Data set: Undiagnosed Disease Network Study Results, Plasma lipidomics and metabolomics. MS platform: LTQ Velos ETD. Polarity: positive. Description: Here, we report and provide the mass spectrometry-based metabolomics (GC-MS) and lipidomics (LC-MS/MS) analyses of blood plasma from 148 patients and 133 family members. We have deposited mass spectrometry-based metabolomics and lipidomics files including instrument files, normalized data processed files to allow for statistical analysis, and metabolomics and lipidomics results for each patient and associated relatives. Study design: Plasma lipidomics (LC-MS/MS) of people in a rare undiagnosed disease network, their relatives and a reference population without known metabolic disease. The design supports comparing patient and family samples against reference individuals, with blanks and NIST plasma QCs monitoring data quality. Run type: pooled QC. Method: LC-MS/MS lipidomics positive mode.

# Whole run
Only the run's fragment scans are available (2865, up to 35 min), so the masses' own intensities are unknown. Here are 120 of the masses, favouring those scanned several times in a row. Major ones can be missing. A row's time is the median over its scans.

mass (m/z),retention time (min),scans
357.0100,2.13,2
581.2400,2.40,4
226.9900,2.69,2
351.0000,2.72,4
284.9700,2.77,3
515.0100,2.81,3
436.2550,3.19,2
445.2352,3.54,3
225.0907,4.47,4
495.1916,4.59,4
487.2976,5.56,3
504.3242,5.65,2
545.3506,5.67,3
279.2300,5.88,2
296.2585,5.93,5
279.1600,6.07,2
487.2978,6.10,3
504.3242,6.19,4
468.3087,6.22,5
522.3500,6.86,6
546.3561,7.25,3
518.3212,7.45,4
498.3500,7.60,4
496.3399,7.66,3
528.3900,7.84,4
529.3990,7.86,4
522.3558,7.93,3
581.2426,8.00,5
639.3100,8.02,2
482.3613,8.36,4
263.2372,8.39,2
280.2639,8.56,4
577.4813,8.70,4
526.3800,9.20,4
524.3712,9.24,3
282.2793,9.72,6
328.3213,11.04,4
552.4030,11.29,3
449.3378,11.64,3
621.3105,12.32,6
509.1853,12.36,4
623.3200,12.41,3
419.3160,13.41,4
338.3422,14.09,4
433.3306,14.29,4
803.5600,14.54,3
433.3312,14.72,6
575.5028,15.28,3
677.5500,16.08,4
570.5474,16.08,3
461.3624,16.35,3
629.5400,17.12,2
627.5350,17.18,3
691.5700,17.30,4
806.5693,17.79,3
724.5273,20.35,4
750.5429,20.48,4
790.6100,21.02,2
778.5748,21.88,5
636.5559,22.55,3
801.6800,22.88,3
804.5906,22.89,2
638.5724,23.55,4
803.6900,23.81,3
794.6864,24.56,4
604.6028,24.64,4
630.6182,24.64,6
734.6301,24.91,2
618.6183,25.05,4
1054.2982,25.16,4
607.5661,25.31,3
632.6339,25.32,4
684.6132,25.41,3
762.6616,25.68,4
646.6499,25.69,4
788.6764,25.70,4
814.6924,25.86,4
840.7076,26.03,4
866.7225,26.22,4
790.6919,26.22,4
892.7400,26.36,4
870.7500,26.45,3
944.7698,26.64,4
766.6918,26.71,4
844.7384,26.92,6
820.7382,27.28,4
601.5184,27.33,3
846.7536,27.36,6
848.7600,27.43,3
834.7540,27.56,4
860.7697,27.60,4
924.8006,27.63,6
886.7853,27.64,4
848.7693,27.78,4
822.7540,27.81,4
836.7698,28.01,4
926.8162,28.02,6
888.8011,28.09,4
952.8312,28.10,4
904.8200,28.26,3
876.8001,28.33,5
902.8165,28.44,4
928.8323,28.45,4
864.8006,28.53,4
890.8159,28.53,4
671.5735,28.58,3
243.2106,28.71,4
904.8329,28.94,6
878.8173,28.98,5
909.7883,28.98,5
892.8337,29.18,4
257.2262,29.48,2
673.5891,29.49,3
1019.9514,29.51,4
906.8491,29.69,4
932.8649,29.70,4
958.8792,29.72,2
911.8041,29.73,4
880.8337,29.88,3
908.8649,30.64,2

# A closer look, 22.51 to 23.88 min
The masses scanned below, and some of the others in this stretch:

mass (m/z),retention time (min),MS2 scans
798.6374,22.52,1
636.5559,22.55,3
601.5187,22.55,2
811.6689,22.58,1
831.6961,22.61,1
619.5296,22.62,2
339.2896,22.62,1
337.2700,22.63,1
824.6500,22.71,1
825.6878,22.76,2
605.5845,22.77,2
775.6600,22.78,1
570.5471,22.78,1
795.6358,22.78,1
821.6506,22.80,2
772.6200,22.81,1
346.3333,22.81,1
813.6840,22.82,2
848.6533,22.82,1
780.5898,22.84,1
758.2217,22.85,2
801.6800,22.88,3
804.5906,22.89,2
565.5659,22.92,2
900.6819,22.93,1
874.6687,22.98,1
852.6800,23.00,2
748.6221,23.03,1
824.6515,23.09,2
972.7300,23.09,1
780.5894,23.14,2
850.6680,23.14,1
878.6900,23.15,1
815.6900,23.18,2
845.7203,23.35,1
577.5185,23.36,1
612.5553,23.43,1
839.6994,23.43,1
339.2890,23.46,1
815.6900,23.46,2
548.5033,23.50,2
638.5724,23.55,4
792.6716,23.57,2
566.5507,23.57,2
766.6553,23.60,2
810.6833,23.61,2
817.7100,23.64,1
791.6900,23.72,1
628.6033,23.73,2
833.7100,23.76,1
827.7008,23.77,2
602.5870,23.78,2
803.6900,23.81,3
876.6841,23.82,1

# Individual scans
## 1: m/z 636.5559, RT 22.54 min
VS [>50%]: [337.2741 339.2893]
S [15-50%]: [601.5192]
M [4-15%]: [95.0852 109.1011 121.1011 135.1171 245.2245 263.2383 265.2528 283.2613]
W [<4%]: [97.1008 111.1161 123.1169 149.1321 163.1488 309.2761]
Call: Level 3: DG 18:1_18:2 | C39H70O5 | [M+NH4]+. Double-bond positions are not determined.
Peak assignments:
- 95.0852 C7H11+
- 109.1011 C8H13+
- 121.1011 C9H13+
- 135.1171 C10H15+
- 263.2383 C18H31O+
- 265.2528 C18H33O+
- 337.2741 C21H37O3+
- 339.2893 C21H39O3+
- 601.5192 C39H69O4+

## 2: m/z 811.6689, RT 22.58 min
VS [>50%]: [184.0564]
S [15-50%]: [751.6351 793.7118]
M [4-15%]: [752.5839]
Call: Tentative composition C47H92N2O6P+. A better scan would help confirm this. Some main peaks are unassigned, so the spectrum may be mixed.

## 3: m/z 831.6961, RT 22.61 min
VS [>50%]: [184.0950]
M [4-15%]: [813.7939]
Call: Tentative composition C47H96N2O7P+. A better scan would help confirm this.

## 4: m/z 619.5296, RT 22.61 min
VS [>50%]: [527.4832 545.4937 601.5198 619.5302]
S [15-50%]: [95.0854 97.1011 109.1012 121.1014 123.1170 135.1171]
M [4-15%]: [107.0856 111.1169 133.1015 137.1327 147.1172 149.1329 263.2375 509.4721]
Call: Comes out with scan 1, and the two masses fit one molecule, C39H70O5, as [M+NH4]+ there and [M+H]+ here. The ion is then C39H71O5+.
Peak assignments:
- 95.0854 C7H11+
- 97.1011 C7H13+
- 107.0856 C8H11+
- 109.1012 C8H13+
- 111.1169 C8H15+
- 121.1014 C9H13+
- 123.1170 C9H15+
- 133.1015 C10H13+
- 135.1171 C10H15+
- 137.1327 C10H17+
- 147.1172 C11H15+
- 149.1329 C11H17+
- 263.2375 C18H31O+
- 509.4721 C36H61O+
- 527.4832 C36H63O2+
- 545.4937 C36H65O3+
- 601.5198 C39H69O4+
- 619.5302 precursor

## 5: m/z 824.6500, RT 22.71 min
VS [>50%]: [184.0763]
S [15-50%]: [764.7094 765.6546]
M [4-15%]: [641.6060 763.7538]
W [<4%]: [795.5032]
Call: C48H91NO7P+; most likely C48H90NO7P as [M+H]+. No structure assigned. A better scan would help confirm this.
Peak assignments:
- 184.0763 C12H10NO+
- 765.6546 C47H90O5P+

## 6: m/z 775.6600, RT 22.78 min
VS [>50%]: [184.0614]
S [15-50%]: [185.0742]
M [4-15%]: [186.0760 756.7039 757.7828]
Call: Tentative composition C44H90N2O6P+. What was isolated is the M+2 isotope of that ion.

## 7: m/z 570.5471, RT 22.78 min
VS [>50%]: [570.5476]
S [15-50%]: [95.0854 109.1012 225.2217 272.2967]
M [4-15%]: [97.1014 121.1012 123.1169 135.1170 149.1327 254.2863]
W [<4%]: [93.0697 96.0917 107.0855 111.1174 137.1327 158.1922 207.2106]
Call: Tentative composition C35H72NO4+. A better scan would help confirm this.
Peak assignments:
- 93.0697 C7H9+
- 95.0854 C7H11+
- 97.1014 C7H13+
- 107.0855 C8H11+
- 109.1012 C8H13+
- 111.1174 C8H15+
- 121.1012 C9H13+
- 123.1169 C9H15+
- 135.1170 C10H15+
- 137.1327 C10H17+
- 149.1327 C11H17+
- 207.2106 C15H27+
- 225.2217 C15H29O+
- 570.5476 precursor

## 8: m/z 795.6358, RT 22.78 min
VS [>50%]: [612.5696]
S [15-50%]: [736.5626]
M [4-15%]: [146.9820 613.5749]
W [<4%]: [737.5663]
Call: C44H89N2NaO6P+; most likely C44H89N2O6P as [M+Na]+. No structure assigned. Likely class: Sphingolipids.
Peak assignments:
- 146.9820 C2H5NaO4P+
- 736.5626 C41H80NNaO6P+

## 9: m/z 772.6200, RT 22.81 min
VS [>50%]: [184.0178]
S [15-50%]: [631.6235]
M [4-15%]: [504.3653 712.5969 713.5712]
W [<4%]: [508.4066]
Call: Tentative composition C44H87NO7P+. A better scan would help confirm this. Some main peaks are unassigned, so the spectrum may be mixed.

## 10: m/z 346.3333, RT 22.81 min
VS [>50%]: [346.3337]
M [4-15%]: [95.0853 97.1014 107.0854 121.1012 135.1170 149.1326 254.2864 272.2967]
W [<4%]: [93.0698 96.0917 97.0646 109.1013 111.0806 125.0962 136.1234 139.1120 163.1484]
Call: By mass alone: 139.1120 C9H15O+, 135.1170 C10H15+, 125.0962 C8H13O+, 121.1012 C9H13+, 111.0806 C7H11O+, 109.1013 C8H13+, 107.0854 C8H11+, 97.1014 C7H13+, 95.0853 C7H11+, 93.0698 C7H9+. Formula candidates: C20H44NO3+, score 0.19. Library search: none.

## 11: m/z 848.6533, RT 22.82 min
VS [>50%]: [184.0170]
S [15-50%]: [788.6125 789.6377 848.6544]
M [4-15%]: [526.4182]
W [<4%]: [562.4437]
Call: Composition C50H91NO7P+; not identified further. Likely class: Glycerophospholipids. A better scan would help confirm this.
Peak assignments:
- 788.6125 C48H85O6P+•
- 789.6377 C48H88NO5P+•
- 848.6544 precursor

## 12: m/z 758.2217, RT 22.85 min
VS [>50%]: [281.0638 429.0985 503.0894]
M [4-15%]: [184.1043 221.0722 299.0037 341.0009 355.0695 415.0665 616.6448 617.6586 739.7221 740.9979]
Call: Likely siloxane background ion. A better scan would help confirm this.

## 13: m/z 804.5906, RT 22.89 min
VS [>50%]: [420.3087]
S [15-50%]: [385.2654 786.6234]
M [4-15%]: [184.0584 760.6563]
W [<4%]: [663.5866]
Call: Composition C47H83NO7P+; not identified further. A better scan would help confirm this.

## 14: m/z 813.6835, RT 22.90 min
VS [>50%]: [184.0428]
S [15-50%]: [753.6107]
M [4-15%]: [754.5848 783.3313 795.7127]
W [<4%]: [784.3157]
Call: Tentative composition C47H94N2O6P+.

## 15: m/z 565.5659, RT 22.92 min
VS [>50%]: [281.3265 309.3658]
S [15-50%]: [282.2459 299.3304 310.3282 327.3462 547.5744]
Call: Composition C36H73N2O2+; not identified further. A better scan would help confirm this. Some main peaks are unassigned, so the spectrum may be mixed.

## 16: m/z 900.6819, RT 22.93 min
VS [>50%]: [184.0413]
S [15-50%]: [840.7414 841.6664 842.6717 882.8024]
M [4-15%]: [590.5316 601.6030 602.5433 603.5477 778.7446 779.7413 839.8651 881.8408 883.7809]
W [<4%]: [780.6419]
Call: Tentative composition C54H95NO7P+. A better scan would help confirm this.

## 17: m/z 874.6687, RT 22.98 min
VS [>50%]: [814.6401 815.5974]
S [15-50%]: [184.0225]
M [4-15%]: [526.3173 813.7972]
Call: Tentative composition C52H93NO7P+. A better scan would help confirm this.

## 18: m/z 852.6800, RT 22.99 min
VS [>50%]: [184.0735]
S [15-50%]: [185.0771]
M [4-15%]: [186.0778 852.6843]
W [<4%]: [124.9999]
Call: C50H95NO7P+; most likely C50H94NO7P as [M+H]+. No structure assigned. Likely class: Glycerophospholipids. A better scan would help confirm this.
Peak assignments:
- 184.0735 C5H15NO4P+
- 852.6843 precursor

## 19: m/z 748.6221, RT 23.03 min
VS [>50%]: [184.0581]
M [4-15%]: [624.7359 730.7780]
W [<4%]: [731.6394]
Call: Tentative composition C42H87NO7P+.

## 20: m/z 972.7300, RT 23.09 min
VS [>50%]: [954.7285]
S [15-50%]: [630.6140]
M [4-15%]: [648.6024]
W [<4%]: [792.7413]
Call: Tentatively the lipid Hex2Cer 42:2;O2 (C54H101NO13, [M+H]+).
Peak assignments:
- 954.7285 C54H100NO12+

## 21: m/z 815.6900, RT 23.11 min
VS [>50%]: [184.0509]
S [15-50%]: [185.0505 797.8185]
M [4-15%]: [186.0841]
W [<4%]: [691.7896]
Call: Tentative composition C47H94N2O6P+. What was isolated is the M+2 isotope of that ion.

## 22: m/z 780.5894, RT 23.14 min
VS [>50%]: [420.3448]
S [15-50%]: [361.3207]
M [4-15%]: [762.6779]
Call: Tentative composition C45H83NO7P+.

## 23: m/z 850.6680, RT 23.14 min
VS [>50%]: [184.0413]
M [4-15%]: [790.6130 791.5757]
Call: Tentative composition C50H93NO7P+. A better scan would help confirm this. Some main peaks are unassigned, so the spectrum may be mixed.

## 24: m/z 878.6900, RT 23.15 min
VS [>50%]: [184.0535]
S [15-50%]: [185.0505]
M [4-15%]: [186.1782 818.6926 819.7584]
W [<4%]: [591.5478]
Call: Tentative composition C52H95NO7P+. What was isolated is the M+2 isotope of that ion.

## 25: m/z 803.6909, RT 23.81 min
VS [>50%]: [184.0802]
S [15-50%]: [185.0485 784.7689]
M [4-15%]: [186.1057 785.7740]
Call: Tentative composition C46H94N2O6P+. What was isolated is the M+2 isotope of that ion.

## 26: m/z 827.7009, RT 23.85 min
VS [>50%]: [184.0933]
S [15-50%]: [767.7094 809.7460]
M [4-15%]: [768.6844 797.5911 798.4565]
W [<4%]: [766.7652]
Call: Tentative composition C48H96N2O6P+.

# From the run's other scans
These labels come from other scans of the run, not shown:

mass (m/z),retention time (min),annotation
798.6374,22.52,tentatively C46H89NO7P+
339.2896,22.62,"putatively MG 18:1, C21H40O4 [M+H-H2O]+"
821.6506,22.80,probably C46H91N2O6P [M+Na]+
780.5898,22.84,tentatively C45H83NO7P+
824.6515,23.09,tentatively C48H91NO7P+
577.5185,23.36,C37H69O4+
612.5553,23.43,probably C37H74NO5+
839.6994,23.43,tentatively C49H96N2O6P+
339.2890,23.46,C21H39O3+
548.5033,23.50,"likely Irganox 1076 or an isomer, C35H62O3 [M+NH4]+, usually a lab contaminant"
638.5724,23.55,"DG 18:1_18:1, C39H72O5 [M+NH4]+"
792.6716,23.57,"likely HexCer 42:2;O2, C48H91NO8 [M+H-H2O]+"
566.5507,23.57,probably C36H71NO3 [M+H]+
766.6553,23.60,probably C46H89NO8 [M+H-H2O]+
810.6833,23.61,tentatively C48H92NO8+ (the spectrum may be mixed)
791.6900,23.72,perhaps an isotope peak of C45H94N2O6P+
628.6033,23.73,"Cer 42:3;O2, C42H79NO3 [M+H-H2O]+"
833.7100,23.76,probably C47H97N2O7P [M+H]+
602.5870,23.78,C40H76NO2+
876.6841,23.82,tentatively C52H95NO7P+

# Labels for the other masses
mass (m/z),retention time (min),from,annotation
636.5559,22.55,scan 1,"DG 18:1_18:2, C39H70O5 [M+NH4]+"
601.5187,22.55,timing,probably [M+H-H2O]+ of the molecule that gives 636.5559 (DG 18:1_18:2)
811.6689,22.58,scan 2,tentatively C47H92N2O6P+ (the spectrum may be mixed)
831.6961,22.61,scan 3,tentatively C47H96N2O7P+
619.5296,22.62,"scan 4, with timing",probably [M+H]+ of the molecule that gives 636.5559 (DG 18:1_18:2)
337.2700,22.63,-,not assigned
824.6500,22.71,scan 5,probably C48H90NO7P [M+H]+
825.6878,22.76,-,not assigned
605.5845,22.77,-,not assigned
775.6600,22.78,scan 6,perhaps an isotope peak of C44H90N2O6P+
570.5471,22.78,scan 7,tentatively C35H72NO4+
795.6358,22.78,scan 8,probably C44H89N2O6P [M+Na]+
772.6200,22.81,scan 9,tentatively C44H87NO7P+ (the spectrum may be mixed)
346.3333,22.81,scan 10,not assigned
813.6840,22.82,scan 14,tentatively C47H94N2O6P+
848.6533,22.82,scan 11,probably C50H91NO7P+
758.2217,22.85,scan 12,probably a siloxane background ion
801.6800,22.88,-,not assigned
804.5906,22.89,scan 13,probably C47H83NO7P+
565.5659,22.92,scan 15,probably C36H73N2O2+ (the spectrum may be mixed)
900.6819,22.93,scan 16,tentatively C54H95NO7P+
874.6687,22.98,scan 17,tentatively C52H93NO7P+
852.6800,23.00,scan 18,probably C50H94NO7P [M+H]+
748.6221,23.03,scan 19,tentatively C42H87NO7P+
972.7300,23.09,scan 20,"tentatively Hex2Cer 42:2;O2, C54H101NO13 [M+H]+"
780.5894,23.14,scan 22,tentatively C45H83NO7P+
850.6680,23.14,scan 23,tentatively C50H93NO7P+ (the spectrum may be mixed)
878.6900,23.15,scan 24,perhaps an isotope peak of C52H95NO7P+
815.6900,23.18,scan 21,perhaps an isotope peak of C47H94N2O6P+
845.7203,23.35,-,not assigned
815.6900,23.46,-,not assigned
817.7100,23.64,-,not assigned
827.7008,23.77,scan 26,tentatively C48H96N2O6P+
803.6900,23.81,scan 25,perhaps an isotope peak of C46H94N2O6P+

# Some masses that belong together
- At 22.55 min, 3 masses probably come from one molecule, DG 18:1_18:2 (C39H70O5): 636.5559 [M+NH4]+, 619.5296 [M+H]+ and 601.5187 [M+H-H2O]+.